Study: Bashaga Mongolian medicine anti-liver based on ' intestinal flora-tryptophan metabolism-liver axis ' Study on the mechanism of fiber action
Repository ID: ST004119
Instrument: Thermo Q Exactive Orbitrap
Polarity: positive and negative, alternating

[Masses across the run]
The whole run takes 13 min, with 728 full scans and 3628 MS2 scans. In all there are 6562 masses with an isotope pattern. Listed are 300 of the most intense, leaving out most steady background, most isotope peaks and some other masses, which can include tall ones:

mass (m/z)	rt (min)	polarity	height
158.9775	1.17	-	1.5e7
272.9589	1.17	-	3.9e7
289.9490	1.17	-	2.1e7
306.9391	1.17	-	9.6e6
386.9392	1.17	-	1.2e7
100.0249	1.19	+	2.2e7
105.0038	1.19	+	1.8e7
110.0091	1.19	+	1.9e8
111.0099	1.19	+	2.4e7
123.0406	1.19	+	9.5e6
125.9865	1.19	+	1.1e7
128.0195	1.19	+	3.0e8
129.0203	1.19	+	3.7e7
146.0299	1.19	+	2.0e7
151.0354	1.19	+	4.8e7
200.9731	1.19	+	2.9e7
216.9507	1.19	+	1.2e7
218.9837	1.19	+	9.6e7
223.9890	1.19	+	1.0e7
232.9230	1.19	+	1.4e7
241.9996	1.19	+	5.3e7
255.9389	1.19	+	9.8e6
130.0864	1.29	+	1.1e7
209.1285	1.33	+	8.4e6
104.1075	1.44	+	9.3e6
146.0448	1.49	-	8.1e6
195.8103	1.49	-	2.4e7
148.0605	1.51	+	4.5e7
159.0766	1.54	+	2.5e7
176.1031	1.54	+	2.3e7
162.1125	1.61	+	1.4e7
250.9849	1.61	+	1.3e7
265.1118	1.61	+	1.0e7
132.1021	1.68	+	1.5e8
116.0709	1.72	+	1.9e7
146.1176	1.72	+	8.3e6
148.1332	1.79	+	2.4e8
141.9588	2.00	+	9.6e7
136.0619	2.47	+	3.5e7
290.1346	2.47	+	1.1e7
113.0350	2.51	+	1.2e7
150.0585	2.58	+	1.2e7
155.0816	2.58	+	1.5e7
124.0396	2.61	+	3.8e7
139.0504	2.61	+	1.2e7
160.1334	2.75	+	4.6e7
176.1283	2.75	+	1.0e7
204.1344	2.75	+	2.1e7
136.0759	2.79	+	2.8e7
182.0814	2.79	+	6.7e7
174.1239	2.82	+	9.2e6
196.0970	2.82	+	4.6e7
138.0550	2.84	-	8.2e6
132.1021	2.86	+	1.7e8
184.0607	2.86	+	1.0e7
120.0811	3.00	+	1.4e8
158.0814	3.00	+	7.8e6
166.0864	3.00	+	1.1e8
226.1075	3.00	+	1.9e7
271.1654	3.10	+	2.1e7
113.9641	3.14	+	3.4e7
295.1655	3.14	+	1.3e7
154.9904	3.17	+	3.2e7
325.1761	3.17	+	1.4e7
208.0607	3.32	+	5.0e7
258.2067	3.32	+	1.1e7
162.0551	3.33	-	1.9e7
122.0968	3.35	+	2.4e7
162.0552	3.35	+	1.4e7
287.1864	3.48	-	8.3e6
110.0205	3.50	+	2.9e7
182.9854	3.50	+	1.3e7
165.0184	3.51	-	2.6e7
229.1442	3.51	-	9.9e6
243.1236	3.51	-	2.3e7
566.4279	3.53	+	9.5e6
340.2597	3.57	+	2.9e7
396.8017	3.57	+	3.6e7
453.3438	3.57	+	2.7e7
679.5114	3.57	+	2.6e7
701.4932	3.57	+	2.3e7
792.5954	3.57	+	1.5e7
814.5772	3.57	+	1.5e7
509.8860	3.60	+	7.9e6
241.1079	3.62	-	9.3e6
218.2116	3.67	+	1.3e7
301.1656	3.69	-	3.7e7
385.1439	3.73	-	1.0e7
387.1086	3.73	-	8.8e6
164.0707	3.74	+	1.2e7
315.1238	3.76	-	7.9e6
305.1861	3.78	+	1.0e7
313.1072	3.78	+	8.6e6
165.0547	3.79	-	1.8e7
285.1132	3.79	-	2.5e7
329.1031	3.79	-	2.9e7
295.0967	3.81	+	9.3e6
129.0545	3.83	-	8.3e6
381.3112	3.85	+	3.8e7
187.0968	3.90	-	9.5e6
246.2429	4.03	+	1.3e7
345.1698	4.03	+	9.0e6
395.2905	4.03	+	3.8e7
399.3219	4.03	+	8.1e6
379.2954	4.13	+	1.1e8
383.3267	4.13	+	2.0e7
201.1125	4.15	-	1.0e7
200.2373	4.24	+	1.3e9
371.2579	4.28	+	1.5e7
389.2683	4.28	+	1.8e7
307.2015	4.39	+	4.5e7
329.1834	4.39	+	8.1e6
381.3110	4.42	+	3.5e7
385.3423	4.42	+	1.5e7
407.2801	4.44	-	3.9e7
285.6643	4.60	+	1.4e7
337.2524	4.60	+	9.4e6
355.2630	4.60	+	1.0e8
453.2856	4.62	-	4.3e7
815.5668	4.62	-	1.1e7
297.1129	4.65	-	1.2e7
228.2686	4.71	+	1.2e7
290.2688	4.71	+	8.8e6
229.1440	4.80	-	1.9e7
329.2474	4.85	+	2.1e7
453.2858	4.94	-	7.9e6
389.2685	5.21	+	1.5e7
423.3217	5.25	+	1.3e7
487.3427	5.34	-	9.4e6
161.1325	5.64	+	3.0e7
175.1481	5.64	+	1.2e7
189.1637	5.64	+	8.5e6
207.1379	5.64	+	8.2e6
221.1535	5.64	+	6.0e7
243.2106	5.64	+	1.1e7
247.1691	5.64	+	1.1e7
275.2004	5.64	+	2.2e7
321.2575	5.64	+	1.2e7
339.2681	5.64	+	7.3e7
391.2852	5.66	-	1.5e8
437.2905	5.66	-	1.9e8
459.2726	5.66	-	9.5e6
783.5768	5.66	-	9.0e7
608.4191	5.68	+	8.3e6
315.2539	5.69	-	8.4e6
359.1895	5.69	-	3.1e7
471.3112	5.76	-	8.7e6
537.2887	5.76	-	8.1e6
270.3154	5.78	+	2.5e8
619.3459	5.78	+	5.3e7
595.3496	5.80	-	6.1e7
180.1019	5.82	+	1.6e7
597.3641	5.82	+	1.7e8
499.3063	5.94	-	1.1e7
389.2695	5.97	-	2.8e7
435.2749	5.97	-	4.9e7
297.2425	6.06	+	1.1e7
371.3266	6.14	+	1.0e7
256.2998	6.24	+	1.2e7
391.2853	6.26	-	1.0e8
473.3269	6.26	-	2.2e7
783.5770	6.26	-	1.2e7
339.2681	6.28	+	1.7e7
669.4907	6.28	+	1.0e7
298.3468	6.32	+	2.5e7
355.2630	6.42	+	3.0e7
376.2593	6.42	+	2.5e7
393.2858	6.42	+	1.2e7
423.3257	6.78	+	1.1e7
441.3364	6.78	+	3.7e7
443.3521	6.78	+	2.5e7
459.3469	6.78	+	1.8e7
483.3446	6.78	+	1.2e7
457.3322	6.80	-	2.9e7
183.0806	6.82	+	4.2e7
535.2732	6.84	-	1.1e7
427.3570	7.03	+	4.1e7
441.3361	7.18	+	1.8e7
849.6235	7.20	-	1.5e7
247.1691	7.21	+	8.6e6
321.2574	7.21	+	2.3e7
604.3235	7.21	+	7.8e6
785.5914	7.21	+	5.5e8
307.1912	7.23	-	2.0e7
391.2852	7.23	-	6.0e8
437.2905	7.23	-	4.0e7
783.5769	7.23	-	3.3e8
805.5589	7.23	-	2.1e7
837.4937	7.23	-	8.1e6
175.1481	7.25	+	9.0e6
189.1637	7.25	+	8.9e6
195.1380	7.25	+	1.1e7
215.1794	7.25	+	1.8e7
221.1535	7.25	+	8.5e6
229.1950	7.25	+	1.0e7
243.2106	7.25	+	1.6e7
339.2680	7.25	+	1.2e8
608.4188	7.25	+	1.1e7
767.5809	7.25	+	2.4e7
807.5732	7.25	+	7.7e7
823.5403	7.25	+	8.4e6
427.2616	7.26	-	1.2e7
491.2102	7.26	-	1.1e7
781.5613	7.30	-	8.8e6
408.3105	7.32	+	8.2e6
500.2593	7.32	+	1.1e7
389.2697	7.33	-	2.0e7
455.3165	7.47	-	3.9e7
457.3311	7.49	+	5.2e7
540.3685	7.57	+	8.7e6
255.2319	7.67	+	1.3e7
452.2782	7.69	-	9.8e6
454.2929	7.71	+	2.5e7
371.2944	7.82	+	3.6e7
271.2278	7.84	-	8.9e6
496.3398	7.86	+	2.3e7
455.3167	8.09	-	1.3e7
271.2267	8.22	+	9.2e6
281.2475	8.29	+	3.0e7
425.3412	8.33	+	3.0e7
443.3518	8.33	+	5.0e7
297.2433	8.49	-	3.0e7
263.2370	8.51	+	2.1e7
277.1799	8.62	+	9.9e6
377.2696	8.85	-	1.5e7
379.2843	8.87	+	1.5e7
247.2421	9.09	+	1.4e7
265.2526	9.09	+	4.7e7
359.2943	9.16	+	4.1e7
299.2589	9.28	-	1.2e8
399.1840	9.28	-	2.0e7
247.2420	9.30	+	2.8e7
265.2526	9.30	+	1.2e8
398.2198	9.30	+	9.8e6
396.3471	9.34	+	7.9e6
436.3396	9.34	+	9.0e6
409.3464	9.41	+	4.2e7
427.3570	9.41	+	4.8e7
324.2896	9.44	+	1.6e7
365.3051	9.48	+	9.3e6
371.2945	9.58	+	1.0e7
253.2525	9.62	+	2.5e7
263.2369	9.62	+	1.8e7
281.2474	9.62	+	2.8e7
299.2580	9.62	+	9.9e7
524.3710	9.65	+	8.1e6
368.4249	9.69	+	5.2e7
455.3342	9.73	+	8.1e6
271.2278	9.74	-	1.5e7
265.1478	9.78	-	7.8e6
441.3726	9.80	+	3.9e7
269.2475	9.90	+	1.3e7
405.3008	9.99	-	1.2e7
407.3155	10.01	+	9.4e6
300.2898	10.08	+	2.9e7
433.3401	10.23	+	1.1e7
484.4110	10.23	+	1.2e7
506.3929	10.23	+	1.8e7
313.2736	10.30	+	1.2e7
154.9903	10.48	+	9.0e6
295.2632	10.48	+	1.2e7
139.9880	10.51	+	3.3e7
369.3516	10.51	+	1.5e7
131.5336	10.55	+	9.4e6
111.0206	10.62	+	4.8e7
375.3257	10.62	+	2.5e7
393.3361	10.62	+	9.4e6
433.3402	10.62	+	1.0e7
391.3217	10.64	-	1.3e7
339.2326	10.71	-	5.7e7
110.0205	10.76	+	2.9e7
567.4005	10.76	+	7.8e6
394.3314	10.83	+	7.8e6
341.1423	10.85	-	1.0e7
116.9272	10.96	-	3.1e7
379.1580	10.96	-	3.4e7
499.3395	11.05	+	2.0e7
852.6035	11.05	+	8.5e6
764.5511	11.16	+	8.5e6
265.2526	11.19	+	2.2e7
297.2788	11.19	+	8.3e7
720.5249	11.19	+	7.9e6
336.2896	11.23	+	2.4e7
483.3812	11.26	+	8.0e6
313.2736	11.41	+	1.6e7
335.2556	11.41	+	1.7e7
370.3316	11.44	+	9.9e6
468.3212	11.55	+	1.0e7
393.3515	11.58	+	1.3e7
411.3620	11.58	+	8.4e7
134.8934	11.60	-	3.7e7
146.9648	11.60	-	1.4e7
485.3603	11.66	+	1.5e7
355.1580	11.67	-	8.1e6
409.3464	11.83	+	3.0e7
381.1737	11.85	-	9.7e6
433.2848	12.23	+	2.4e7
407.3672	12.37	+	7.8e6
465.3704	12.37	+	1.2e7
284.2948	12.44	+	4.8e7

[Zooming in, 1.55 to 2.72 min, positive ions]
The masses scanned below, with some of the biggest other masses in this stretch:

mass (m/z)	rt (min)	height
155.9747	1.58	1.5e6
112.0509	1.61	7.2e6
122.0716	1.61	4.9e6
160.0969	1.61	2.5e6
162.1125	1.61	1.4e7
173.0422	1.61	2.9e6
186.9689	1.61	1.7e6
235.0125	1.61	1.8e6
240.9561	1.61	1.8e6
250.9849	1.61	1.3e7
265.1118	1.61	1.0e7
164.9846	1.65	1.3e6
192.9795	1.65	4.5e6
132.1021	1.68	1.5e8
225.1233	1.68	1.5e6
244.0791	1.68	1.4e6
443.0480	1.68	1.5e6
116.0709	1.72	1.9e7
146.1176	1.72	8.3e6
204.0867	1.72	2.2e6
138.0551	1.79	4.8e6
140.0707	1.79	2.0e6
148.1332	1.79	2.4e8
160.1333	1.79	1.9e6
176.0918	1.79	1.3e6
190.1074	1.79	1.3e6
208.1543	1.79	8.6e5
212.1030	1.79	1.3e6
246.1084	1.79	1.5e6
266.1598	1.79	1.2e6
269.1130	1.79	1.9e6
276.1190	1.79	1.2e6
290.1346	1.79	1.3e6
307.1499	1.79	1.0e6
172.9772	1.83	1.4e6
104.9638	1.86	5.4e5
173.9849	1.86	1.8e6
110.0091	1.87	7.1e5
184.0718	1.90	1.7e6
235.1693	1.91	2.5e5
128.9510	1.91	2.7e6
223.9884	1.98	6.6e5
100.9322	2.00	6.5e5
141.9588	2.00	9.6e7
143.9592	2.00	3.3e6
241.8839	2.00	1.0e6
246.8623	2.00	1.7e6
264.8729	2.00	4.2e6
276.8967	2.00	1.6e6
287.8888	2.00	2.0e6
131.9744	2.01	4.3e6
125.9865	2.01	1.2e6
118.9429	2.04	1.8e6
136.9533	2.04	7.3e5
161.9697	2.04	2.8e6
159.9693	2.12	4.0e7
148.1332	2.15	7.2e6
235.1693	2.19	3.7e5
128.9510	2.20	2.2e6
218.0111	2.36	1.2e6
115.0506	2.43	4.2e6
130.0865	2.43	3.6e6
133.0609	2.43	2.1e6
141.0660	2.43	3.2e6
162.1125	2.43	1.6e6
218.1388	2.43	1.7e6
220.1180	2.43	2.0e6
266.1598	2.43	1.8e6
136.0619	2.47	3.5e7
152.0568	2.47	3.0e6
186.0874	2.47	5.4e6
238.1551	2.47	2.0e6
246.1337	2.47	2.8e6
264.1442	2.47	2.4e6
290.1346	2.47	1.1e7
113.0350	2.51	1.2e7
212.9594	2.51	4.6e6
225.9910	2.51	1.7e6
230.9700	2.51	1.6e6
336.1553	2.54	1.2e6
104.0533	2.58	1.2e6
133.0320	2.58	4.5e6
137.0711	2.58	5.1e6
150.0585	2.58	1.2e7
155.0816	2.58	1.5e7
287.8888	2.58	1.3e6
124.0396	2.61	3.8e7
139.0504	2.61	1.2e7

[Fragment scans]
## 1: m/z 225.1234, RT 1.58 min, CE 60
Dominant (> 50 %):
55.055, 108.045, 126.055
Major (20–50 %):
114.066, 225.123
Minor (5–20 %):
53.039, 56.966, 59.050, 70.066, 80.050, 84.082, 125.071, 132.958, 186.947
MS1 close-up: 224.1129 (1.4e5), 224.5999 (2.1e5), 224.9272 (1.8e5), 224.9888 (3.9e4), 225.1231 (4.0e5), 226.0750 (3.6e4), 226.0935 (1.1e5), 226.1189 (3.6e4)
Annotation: The ion is C11H17N2O3+. Confidence 0.96.
Peak assignments:
- m/z 53.039 C4H5+ (loss of C7H12N2O3)
- m/z 55.055 C4H7+ (loss of C7H10N2O3)
- m/z 59.050 C3H7O+ (loss of C8H10N2O2)
- m/z 70.066 C4H8N+ (loss of C7H9NO3)
- m/z 80.050 C5H6N+ (loss of C6H11NO3)
- m/z 84.082 C5H10N+ (loss of C6H7NO3)
- m/z 108.045 C6H6NO+ (loss of C5H11NO2)
- m/z 125.071 C6H9N2O+ (loss of C5H8O2)
- m/z 126.055 C6H8NO2+ (loss of C5H9NO)
- m/z 225.123 C11H17N2O3+ precursor

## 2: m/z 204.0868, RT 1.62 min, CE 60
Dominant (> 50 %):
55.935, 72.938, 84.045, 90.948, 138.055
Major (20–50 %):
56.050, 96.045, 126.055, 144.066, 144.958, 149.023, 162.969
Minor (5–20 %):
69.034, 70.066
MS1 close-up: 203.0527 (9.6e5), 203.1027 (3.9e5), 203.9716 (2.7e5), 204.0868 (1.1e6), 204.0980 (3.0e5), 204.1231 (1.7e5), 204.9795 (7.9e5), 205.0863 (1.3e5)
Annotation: Tentatively N-acetylglucosamine, CC(=O)NC1C(O)OC(CO)C(O)C1O or a related isomer (C8H15NO6, [M+H-H2O]+). Confidence 0.58.
Peak assignments:
- m/z 56.050 C3H6N+ (loss of C5H8O5)
- m/z 69.034 C4H5O+ (loss of C4H9NO4)
- m/z 70.066 C4H8N+ (loss of C4H6O5)
- m/z 84.045 C4H6NO+ (loss of C4H8O4)
- m/z 96.045 C5H6NO+ (loss of C3H8O4)
- m/z 126.055 C6H8NO2+ (loss of C2H6O3)
- m/z 138.055 C7H8NO2+
- m/z 144.066 C6H10NO3+ (loss of C2H4O2)
Possible structures for C8H15NO6 [M+H-H2O]+ (probability):
- N-acetylglucosamine, CC(=O)NC1C(O)OC(CO)C(O)C1O 11%
- other 89%

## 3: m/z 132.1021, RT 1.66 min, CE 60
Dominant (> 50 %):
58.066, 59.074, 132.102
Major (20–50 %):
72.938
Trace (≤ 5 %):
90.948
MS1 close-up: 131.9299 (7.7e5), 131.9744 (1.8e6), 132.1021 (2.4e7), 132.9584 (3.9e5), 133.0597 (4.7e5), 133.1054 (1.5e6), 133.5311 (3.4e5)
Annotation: The ion is C6H14NO2+. Confidence 1.00.
Peak assignments:
- m/z 58.066 C3H8N+ (loss of C3H6O2)
- m/z 132.102 C6H14NO2+ precursor
Possible structures (probability):
- Alanine betaine, CC(C(=O)[O-])[N+](C)(C)C as [M+H]+ 38%
- Beta-alanine betaine, C[N+](C)(C)CCC(=O)[O-] as [M+H]+ 5%
- (3-hydroxy-2-oxopropyl)-trimethylazanium, C[N+](C)(C)CC(=O)CO as [M]+ 5%
- (1-hydroxy-2-oxopropyl)-trimethylazanium, CC(=O)C(O)[N+](C)(C)C as [M]+ 4%
- other 48%

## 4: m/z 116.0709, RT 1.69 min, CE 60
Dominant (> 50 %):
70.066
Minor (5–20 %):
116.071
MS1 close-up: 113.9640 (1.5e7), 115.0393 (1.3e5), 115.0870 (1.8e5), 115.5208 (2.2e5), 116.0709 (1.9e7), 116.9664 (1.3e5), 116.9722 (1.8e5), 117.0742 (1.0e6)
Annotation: The ion is C5H10NO2+. Confidence 1.00.
Peak assignments:
- m/z 70.066 C4H8N+ (loss of CH2O2)
- m/z 116.071 C5H10NO2+ precursor
Possible structures for C5H9NO2 [M+H]+ (probability):
- Proline, O=C(O)C1CCCN1 32%
- Allylglycine, C=CCC(N)C(=O)O 3%
- other 65%

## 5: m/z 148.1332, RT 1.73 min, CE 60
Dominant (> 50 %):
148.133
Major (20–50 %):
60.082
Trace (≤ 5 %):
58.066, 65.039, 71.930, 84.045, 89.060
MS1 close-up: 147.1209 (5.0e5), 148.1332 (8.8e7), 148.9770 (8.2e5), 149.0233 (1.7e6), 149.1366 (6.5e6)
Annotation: The ion is C7H18NO2+. Confidence 1.00.
Peak assignments:
- m/z 58.066 C3H8N+ (loss of C4H10O2)
- m/z 60.082 C3H10N+ (loss of C4H8O2)
- m/z 65.039 C5H5+
- m/z 148.133 C7H18NO2+ precursor
Possible structures for C7H18NO2 [M]+ (probability):
- 2-(2-hydroxyethoxy)ethyl-trimethylazanium, C[N+](C)(C)CCOCCO 14%
- CC(O)C(O)C[N+](C)(C)C (in silico) 8%
- 2,4-dihydroxybutyl(trimethyl)azanium, C[N+](C)(C)CC(O)CCO 5%
- other 73%

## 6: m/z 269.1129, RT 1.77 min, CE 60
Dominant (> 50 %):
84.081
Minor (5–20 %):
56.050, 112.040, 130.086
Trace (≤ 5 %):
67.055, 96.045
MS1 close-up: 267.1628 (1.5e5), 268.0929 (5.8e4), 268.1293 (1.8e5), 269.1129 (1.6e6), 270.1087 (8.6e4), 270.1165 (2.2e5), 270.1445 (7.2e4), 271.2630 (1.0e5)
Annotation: C12H17N2O5+; most likely C12H16N2O5 as [M+H]+. No structure assigned. Confidence 0.88.
Peak assignments:
- m/z 56.050 C3H6N+
- m/z 67.055 C5H7+
- m/z 84.081 C5H10N+ (loss of C7H7NO5)
- m/z 112.040 C5H6NO2+ (loss of C7H11NO3)
- m/z 130.086 C6H12NO2+ (loss of C6H5NO3)
Possible structures for C12H16N2O5 [M+H]+ (probability):
- NC(CCCCn1cc(C(=O)O)ccc1=O)C(=O)O 25%
- NC(CCCCn1c(C(=O)O)cccc1=O)C(=O)O (in silico) 3%
- other 72%

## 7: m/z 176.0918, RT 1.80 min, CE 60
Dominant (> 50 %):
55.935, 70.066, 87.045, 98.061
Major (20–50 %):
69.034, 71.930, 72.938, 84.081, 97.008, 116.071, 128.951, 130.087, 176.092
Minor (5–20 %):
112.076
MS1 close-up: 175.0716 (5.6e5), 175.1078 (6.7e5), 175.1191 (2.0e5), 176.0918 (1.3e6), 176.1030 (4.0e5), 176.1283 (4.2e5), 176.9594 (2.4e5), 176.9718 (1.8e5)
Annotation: C7H14NO4+; most likely C7H13NO4 as [M+H]+. No structure assigned. A better scan would help confirm this. Confidence 0.88.
Peak assignments:
- m/z 69.034 C4H5O+ (loss of C3H9NO3)
- m/z 70.066 C4H8N+ (loss of C3H6O4)
- m/z 84.081 C5H10N+ (loss of C2H4O4)
- m/z 87.045 C4H7O2+ (loss of C3H7NO2)
- m/z 98.061 C5H8NO+ (loss of C2H6O3)
- m/z 112.076 C6H10NO+ (loss of CH2O2 + H2O)
- m/z 116.071 C5H10NO2+ (loss of C2H4O2)
- m/z 130.087 C6H12NO2+ (loss of CH2O2)
- m/z 176.092 C7H14NO4+ precursor

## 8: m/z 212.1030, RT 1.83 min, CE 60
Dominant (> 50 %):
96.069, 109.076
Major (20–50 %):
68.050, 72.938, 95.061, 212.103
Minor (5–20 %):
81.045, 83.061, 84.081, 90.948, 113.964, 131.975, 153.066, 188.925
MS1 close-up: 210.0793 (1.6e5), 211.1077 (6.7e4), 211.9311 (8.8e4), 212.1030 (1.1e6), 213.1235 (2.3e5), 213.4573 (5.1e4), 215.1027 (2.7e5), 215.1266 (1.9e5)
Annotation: [M+H]+ of C9H13N3O3, probably N-Acetyl-3-methylhistidine, CC(=O)NC(Cc1cncn1C)C(=O)O. Confidence 0.76.
Peak assignments:
- m/z 68.050 C4H6N+ (loss of C5H8N2O3)
- m/z 81.045 C4H5N2+ from *c1cncn1C
- m/z 83.061 C4H7N2+ from *c1cncn1C
- m/z 84.081 C5H10N+ (loss of C4H4N2O3)
- m/z 95.061 C5H7N2+ from *Cc1cncn1C
- m/z 109.076 C6H9N2+ (loss of C3H5NO3)
- m/z 153.066 C7H9N2O2+ from *C(Cc1cncn1C)C(=O)O
- m/z 212.103 C9H14N3O3+ precursor
Possible structures for C9H13N3O3 [M+H]+ (probability):
- N-Acetyl-3-methylhistidine, CC(=O)NC(Cc1cncn1C)C(=O)O 76%
- N-Acetyl-1-methyl-histidine, CC(=O)NC(Cc1cn(C)cn1)C(=O)O 3%
- other 21%

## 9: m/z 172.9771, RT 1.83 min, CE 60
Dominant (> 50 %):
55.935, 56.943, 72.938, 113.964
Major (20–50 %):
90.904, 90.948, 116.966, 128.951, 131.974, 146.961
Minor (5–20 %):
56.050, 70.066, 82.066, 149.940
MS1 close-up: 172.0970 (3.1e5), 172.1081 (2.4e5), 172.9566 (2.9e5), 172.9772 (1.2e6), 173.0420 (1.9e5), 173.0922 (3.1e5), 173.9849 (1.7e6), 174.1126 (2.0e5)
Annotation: Reads as inorganic or metal-containing ion. Confidence 0.80.

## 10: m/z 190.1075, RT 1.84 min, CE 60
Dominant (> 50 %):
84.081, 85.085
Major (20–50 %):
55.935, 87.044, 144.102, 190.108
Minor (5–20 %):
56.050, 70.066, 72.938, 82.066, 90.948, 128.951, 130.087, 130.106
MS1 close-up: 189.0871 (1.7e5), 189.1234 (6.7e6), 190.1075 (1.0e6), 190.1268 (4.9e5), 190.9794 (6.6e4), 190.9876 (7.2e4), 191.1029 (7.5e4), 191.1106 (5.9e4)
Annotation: Best ion formula, uncertain: C8H16NO4+. Confidence 0.89.
Peak assignments:
- m/z 56.050 C3H6N+ (loss of C5H10O4)
- m/z 70.066 C4H8N+ (loss of C4H8O4)
- m/z 82.066 C5H8N+ (loss of C3H8O4)
- m/z 84.081 C5H10N+ (loss of C3H6O4)
- m/z 87.044 C4H7O2+ (loss of C4H9NO2)
- m/z 130.087 C6H12NO2+ (loss of C2H4O2)
- m/z 144.102 C7H14NO2+ (loss of CH2O2)
- m/z 190.108 C8H16NO4+ precursor

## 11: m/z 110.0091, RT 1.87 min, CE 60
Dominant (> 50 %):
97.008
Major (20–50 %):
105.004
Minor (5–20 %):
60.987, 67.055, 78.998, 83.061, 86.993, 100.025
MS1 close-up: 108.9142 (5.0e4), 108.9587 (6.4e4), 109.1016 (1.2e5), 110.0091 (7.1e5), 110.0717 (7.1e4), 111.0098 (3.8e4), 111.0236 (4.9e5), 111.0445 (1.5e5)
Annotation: Unassigned.

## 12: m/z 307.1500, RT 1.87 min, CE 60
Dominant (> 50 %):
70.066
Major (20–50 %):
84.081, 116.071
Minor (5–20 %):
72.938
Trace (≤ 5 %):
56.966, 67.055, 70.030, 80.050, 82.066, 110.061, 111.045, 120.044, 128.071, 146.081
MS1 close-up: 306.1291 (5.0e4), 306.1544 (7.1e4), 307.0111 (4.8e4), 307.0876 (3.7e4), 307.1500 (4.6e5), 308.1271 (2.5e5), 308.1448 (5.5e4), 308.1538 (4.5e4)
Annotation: C12H23N2O7+; most likely C12H22N2O7 as [M+H]+. No structure assigned. Confidence 0.93.
Peak assignments:
- m/z 67.055 C5H7+
- m/z 70.030 C3H4NO+
- m/z 70.066 C4H8N+
- m/z 80.050 C5H6N+
- m/z 82.066 C5H8N+
- m/z 84.081 C5H10N+
- m/z 110.061 C6H8NO+ (loss of C6H15NO6)
- m/z 116.071 C5H10NO2+ (loss of C7H13NO5)
- m/z 146.081 C6H12NO3+ (loss of C6H11NO4)

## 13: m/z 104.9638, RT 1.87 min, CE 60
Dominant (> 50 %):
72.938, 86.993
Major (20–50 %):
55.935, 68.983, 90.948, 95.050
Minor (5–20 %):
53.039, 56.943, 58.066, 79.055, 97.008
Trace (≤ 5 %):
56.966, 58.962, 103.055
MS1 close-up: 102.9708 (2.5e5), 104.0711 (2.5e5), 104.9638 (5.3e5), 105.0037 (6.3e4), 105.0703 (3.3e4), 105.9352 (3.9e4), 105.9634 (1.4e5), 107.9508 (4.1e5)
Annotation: Reads as inorganic or metal-containing ion. Confidence 0.80.

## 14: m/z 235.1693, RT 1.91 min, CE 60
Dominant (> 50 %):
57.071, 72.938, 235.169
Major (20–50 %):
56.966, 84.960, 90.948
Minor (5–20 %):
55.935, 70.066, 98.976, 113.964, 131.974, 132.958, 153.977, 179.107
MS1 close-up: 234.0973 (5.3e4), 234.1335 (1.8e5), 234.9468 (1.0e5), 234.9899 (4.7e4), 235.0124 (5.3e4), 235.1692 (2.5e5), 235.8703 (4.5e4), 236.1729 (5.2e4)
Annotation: The ion is C15H23O2+. A better scan would help confirm this. Some main peaks are unassigned, so the spectrum may be mixed. The spectrum may be mixed.

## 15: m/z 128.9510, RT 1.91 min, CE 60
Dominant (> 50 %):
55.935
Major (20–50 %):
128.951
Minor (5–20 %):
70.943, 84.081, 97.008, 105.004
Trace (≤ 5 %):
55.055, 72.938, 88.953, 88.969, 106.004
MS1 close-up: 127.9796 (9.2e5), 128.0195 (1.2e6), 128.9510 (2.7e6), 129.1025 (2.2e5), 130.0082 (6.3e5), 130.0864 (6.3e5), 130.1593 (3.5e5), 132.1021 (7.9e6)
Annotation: Reads as inorganic or metal-containing ion. Confidence 0.80.

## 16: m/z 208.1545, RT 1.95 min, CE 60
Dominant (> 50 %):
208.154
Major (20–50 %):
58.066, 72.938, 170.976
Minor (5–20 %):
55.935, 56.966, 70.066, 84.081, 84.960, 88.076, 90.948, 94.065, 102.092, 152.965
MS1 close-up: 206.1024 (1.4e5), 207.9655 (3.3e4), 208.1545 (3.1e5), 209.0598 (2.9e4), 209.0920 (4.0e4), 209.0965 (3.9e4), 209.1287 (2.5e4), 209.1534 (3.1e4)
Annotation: Best ion formula, uncertain: C9H22NO4+. The call may need more than this one scan.

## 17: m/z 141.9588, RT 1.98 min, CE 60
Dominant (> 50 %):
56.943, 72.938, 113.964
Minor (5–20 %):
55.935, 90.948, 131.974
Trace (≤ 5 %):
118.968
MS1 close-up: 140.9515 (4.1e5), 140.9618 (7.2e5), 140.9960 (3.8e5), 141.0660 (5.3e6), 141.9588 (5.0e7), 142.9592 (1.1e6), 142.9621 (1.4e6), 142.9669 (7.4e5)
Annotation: Reads as inorganic or metal-containing ion. Confidence 0.80.

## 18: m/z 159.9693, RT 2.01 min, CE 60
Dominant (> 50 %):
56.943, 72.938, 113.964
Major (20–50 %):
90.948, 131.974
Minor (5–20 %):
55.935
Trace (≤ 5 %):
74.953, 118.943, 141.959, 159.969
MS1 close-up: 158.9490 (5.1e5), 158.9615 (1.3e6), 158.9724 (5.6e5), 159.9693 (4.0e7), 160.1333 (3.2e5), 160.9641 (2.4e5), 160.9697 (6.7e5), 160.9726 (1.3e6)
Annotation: Reads as inorganic or metal-containing ion. Confidence 0.80.

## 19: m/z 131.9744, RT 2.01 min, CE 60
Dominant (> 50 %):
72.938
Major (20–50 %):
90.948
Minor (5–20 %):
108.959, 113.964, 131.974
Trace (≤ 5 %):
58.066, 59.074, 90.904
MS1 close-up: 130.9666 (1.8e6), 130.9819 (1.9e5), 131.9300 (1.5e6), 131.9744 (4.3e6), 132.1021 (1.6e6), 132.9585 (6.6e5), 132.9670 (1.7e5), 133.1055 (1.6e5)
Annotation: Reads as inorganic or metal-containing ion. Confidence 0.80.

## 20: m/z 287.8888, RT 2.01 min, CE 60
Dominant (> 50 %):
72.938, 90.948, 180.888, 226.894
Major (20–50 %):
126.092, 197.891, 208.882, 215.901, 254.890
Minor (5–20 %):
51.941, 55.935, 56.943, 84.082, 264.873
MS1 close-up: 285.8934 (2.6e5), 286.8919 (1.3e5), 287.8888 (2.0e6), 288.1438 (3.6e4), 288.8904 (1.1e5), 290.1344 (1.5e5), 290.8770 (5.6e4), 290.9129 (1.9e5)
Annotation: Reads as inorganic or metal-containing ion. Confidence 0.80.

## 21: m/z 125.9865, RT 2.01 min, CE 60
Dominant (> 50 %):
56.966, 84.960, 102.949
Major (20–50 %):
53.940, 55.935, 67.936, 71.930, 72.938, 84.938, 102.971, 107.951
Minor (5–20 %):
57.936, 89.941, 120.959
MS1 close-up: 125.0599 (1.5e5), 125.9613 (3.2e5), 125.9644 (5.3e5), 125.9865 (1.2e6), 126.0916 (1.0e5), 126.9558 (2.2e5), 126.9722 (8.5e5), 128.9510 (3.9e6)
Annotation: Reads as inorganic or metal-containing ion. Confidence 0.65.

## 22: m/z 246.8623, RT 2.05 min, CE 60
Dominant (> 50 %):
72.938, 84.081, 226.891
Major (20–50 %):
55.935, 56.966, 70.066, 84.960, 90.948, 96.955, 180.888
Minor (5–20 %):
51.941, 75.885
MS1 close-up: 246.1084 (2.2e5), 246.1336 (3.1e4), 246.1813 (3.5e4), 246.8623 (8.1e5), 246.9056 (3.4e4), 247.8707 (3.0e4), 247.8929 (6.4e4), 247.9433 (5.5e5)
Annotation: Reads as inorganic or metal-containing ion. Confidence 0.80.

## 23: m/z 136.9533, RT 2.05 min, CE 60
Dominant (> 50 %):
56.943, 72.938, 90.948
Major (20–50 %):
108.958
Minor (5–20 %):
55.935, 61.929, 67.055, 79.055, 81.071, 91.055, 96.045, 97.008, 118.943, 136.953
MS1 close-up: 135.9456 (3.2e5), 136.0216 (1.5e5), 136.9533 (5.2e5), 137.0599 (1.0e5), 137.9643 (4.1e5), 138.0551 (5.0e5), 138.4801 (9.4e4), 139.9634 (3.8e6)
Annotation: Reads as inorganic or metal-containing ion. Confidence 0.80.

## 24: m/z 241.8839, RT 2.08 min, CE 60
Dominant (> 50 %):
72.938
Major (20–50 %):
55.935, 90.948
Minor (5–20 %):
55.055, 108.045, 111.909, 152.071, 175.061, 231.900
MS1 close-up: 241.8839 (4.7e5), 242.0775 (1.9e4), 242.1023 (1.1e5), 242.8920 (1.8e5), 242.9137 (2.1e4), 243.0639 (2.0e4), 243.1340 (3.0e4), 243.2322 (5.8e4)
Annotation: No confident match or formula.

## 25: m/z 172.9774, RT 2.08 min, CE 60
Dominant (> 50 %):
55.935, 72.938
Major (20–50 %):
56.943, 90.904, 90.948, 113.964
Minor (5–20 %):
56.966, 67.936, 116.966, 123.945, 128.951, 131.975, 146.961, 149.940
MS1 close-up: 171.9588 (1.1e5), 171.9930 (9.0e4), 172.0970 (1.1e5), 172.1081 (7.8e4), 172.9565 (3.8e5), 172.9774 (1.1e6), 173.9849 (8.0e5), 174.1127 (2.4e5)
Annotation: Reads as inorganic or metal-containing ion. Confidence 0.80.

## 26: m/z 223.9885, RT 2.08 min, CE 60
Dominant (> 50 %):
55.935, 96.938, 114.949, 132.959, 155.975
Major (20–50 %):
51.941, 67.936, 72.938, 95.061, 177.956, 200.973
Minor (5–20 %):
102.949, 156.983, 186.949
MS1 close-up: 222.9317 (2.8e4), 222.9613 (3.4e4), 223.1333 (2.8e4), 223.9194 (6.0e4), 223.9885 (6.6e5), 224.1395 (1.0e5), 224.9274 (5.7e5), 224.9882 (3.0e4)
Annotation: Reads as inorganic or metal-containing ion. Confidence 0.80.

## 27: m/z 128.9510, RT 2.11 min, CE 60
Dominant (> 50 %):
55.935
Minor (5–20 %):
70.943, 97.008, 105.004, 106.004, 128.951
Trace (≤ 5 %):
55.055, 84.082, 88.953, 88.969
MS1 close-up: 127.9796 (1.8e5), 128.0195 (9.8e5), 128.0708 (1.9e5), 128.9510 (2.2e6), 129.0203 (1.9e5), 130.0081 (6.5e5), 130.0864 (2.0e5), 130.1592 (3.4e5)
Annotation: Reads as iron adduct ion (FeC2H3NO2+). Confidence 0.97.

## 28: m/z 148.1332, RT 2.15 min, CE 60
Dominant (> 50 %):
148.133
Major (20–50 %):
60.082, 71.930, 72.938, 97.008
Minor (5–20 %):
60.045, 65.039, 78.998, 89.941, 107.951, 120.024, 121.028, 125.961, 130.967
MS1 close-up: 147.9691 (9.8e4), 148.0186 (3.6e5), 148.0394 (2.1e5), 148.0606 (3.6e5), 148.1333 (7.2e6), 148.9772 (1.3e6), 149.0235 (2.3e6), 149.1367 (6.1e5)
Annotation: The ion is C7H18NO2+. A better scan would help confirm this.

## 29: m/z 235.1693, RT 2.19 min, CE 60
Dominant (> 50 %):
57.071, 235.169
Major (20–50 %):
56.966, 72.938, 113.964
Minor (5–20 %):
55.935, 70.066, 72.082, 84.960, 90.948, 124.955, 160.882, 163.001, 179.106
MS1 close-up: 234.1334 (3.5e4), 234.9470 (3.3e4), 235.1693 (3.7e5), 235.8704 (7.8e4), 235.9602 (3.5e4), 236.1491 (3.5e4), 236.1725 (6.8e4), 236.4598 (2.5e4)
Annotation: Best ion formula, uncertain: C15H23O2+. The call may need more than this one scan.

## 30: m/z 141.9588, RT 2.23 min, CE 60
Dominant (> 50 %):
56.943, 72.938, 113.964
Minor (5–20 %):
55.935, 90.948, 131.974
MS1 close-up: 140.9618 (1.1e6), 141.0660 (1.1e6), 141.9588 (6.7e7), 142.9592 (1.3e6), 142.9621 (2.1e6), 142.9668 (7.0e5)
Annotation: Reads as inorganic or metal-containing ion. Confidence 0.80.

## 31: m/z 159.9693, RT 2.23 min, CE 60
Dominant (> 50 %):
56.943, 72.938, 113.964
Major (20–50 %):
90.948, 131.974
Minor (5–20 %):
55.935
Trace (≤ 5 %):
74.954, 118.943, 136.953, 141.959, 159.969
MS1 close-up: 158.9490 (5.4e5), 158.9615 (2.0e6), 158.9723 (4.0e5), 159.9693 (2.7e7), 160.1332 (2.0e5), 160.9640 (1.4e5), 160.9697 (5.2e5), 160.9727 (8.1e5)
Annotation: Reads as inorganic or metal-containing ion. Confidence 0.80.

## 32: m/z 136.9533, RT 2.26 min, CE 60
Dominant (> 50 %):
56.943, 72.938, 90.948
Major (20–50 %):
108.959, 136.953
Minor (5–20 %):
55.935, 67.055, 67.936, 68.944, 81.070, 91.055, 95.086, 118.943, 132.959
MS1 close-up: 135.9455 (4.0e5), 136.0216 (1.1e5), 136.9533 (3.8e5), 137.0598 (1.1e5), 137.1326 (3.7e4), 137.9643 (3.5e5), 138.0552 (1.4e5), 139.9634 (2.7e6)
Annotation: Reads as inorganic or metal-containing ion. Confidence 0.80.

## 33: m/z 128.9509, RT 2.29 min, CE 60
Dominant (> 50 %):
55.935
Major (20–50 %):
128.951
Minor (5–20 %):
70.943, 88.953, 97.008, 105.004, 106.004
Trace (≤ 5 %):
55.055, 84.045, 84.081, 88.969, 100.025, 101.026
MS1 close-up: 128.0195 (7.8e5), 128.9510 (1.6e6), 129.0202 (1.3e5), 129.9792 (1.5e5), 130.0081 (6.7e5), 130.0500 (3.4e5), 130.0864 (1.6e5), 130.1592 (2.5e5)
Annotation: Reads as inorganic or metal-containing ion. Confidence 0.80.

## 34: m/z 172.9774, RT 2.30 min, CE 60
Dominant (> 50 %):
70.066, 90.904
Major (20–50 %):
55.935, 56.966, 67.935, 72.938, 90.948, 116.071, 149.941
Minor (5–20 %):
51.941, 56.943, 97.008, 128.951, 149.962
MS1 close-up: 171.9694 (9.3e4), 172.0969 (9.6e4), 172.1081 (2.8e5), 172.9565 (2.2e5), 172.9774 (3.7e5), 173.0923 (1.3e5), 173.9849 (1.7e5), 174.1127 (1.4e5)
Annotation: Reads as inorganic or metal-containing ion. Confidence 0.80. The spectrum may be mixed.

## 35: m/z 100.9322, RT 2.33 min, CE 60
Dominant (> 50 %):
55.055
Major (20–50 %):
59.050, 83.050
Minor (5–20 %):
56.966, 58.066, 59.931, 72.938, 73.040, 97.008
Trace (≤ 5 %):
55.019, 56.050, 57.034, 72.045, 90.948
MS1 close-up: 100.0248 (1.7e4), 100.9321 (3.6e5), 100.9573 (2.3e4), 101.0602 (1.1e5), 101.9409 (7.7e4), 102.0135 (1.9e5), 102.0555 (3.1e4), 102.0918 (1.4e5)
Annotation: Precursor loses CO to 72.938.

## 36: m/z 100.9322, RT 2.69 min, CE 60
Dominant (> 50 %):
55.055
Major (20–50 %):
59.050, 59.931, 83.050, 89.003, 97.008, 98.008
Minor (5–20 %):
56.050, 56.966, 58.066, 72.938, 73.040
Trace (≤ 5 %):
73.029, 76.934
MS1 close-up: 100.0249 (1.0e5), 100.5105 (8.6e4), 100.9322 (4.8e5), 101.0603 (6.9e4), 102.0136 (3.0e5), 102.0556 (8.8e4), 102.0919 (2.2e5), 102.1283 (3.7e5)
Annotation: Precursor loses CO to 72.938.

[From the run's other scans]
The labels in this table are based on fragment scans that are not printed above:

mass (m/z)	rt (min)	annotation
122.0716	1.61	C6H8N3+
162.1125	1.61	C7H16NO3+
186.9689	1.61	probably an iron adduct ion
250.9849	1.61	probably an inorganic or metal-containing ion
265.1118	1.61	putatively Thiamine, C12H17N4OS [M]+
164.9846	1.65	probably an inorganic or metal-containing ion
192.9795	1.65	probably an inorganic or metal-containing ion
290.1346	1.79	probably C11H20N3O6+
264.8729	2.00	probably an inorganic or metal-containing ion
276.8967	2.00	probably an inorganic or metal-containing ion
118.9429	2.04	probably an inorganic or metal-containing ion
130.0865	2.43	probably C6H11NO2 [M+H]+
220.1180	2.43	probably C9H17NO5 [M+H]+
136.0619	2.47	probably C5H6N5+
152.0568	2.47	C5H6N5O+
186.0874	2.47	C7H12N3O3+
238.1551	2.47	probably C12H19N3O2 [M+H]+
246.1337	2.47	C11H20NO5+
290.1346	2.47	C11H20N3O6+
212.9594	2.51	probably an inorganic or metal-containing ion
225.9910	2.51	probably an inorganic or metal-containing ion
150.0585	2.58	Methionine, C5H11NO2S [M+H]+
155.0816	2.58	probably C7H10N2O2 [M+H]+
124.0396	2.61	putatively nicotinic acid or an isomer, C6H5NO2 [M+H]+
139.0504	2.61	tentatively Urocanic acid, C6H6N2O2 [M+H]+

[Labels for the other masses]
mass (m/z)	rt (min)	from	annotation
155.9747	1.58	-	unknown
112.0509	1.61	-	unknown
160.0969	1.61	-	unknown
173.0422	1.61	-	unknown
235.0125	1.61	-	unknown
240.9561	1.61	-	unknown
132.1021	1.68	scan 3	C6H14NO2+
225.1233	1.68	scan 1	C11H17N2O3+
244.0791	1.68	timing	probably [M+Na]+ of the molecule that gives 204.0867 (tentatively N-acetylglucosamine or an isomer)
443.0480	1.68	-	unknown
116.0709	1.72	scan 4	C5H10NO2+
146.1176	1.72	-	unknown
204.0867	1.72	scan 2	tentatively N-acetylglucosamine or an isomer, C8H15NO6 [M+H-H2O]+
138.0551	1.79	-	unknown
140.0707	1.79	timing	probably [M+H-2H2O]+ of the molecule that gives 176.0918 (C7H13NO4)
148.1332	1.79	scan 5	C7H18NO2+
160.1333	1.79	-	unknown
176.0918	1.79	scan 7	probably C7H13NO4 [M+H]+
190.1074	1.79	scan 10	tentatively C8H16NO4+
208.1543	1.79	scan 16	tentatively C9H22NO4+
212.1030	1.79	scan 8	likely N-Acetyl-3-methylhistidine, C9H13N3O3 [M+H]+
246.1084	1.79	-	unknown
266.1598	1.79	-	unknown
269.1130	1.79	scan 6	probably C12H16N2O5 [M+H]+
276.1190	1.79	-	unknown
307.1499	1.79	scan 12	probably C12H22N2O7 [M+H]+
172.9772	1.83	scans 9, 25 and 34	probably an inorganic or metal-containing ion
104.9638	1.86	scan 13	probably an inorganic or metal-containing ion
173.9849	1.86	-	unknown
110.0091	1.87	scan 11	unknown
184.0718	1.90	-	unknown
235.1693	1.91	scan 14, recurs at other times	probably C15H23O2+ (the spectrum may be mixed) (perhaps background, or a peak's tail)
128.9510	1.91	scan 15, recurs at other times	probably an inorganic or metal-containing ion (perhaps background, or a peak's tail)
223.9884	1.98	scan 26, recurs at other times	probably an inorganic or metal-containing ion (perhaps background, or a peak's tail)
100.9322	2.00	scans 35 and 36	unknown
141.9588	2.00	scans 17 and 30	probably an inorganic or metal-containing ion
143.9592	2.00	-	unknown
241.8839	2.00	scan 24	unknown
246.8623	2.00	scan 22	probably an inorganic or metal-containing ion
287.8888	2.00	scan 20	probably an inorganic or metal-containing ion
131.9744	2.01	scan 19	probably an inorganic or metal-containing ion
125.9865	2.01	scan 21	probably an inorganic or metal-containing ion
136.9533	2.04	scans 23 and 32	probably an inorganic or metal-containing ion
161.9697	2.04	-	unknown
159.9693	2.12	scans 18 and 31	probably an inorganic or metal-containing ion
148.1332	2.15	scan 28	probably C7H18NO2+
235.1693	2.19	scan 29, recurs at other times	tentatively C15H23O2+ (perhaps background, or a peak's tail)
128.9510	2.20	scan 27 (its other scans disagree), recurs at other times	probably an iron adduct ion (perhaps background, or a peak's tail)
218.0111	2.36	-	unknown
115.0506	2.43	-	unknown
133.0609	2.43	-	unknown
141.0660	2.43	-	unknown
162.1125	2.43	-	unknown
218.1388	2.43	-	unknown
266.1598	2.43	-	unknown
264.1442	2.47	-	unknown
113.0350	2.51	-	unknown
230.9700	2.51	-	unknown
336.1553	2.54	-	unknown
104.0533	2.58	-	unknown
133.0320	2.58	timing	probably [M+H-NH3]+ of the molecule that gives 150.0585 (Methionine)
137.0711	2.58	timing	probably [M+H-H2O]+ of the molecule that gives 155.0816 (C7H10N2O2)
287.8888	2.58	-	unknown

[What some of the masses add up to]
- At 1.72 min, 2 masses probably come from one molecule, tentatively N-acetylglucosamine or an isomer (C8H15NO6): 204.0867 [M+H-H2O]+ and 244.0791 [M+Na]+.
- At 1.79 min, 2 masses probably come from one molecule, C7H13NO4: 176.0918 [M+H]+ and 140.0707 [M+H-2H2O]+.
- At 2.58 min, 2 masses probably come from one molecule, Methionine (C5H11NO2S): 150.0585 [M+H]+ and 133.0320 [M+H-NH3]+.
- At 2.58 min, 2 masses probably come from one molecule, C7H10N2O2: 155.0816 [M+H]+ and 137.0711 [M+H-H2O]+.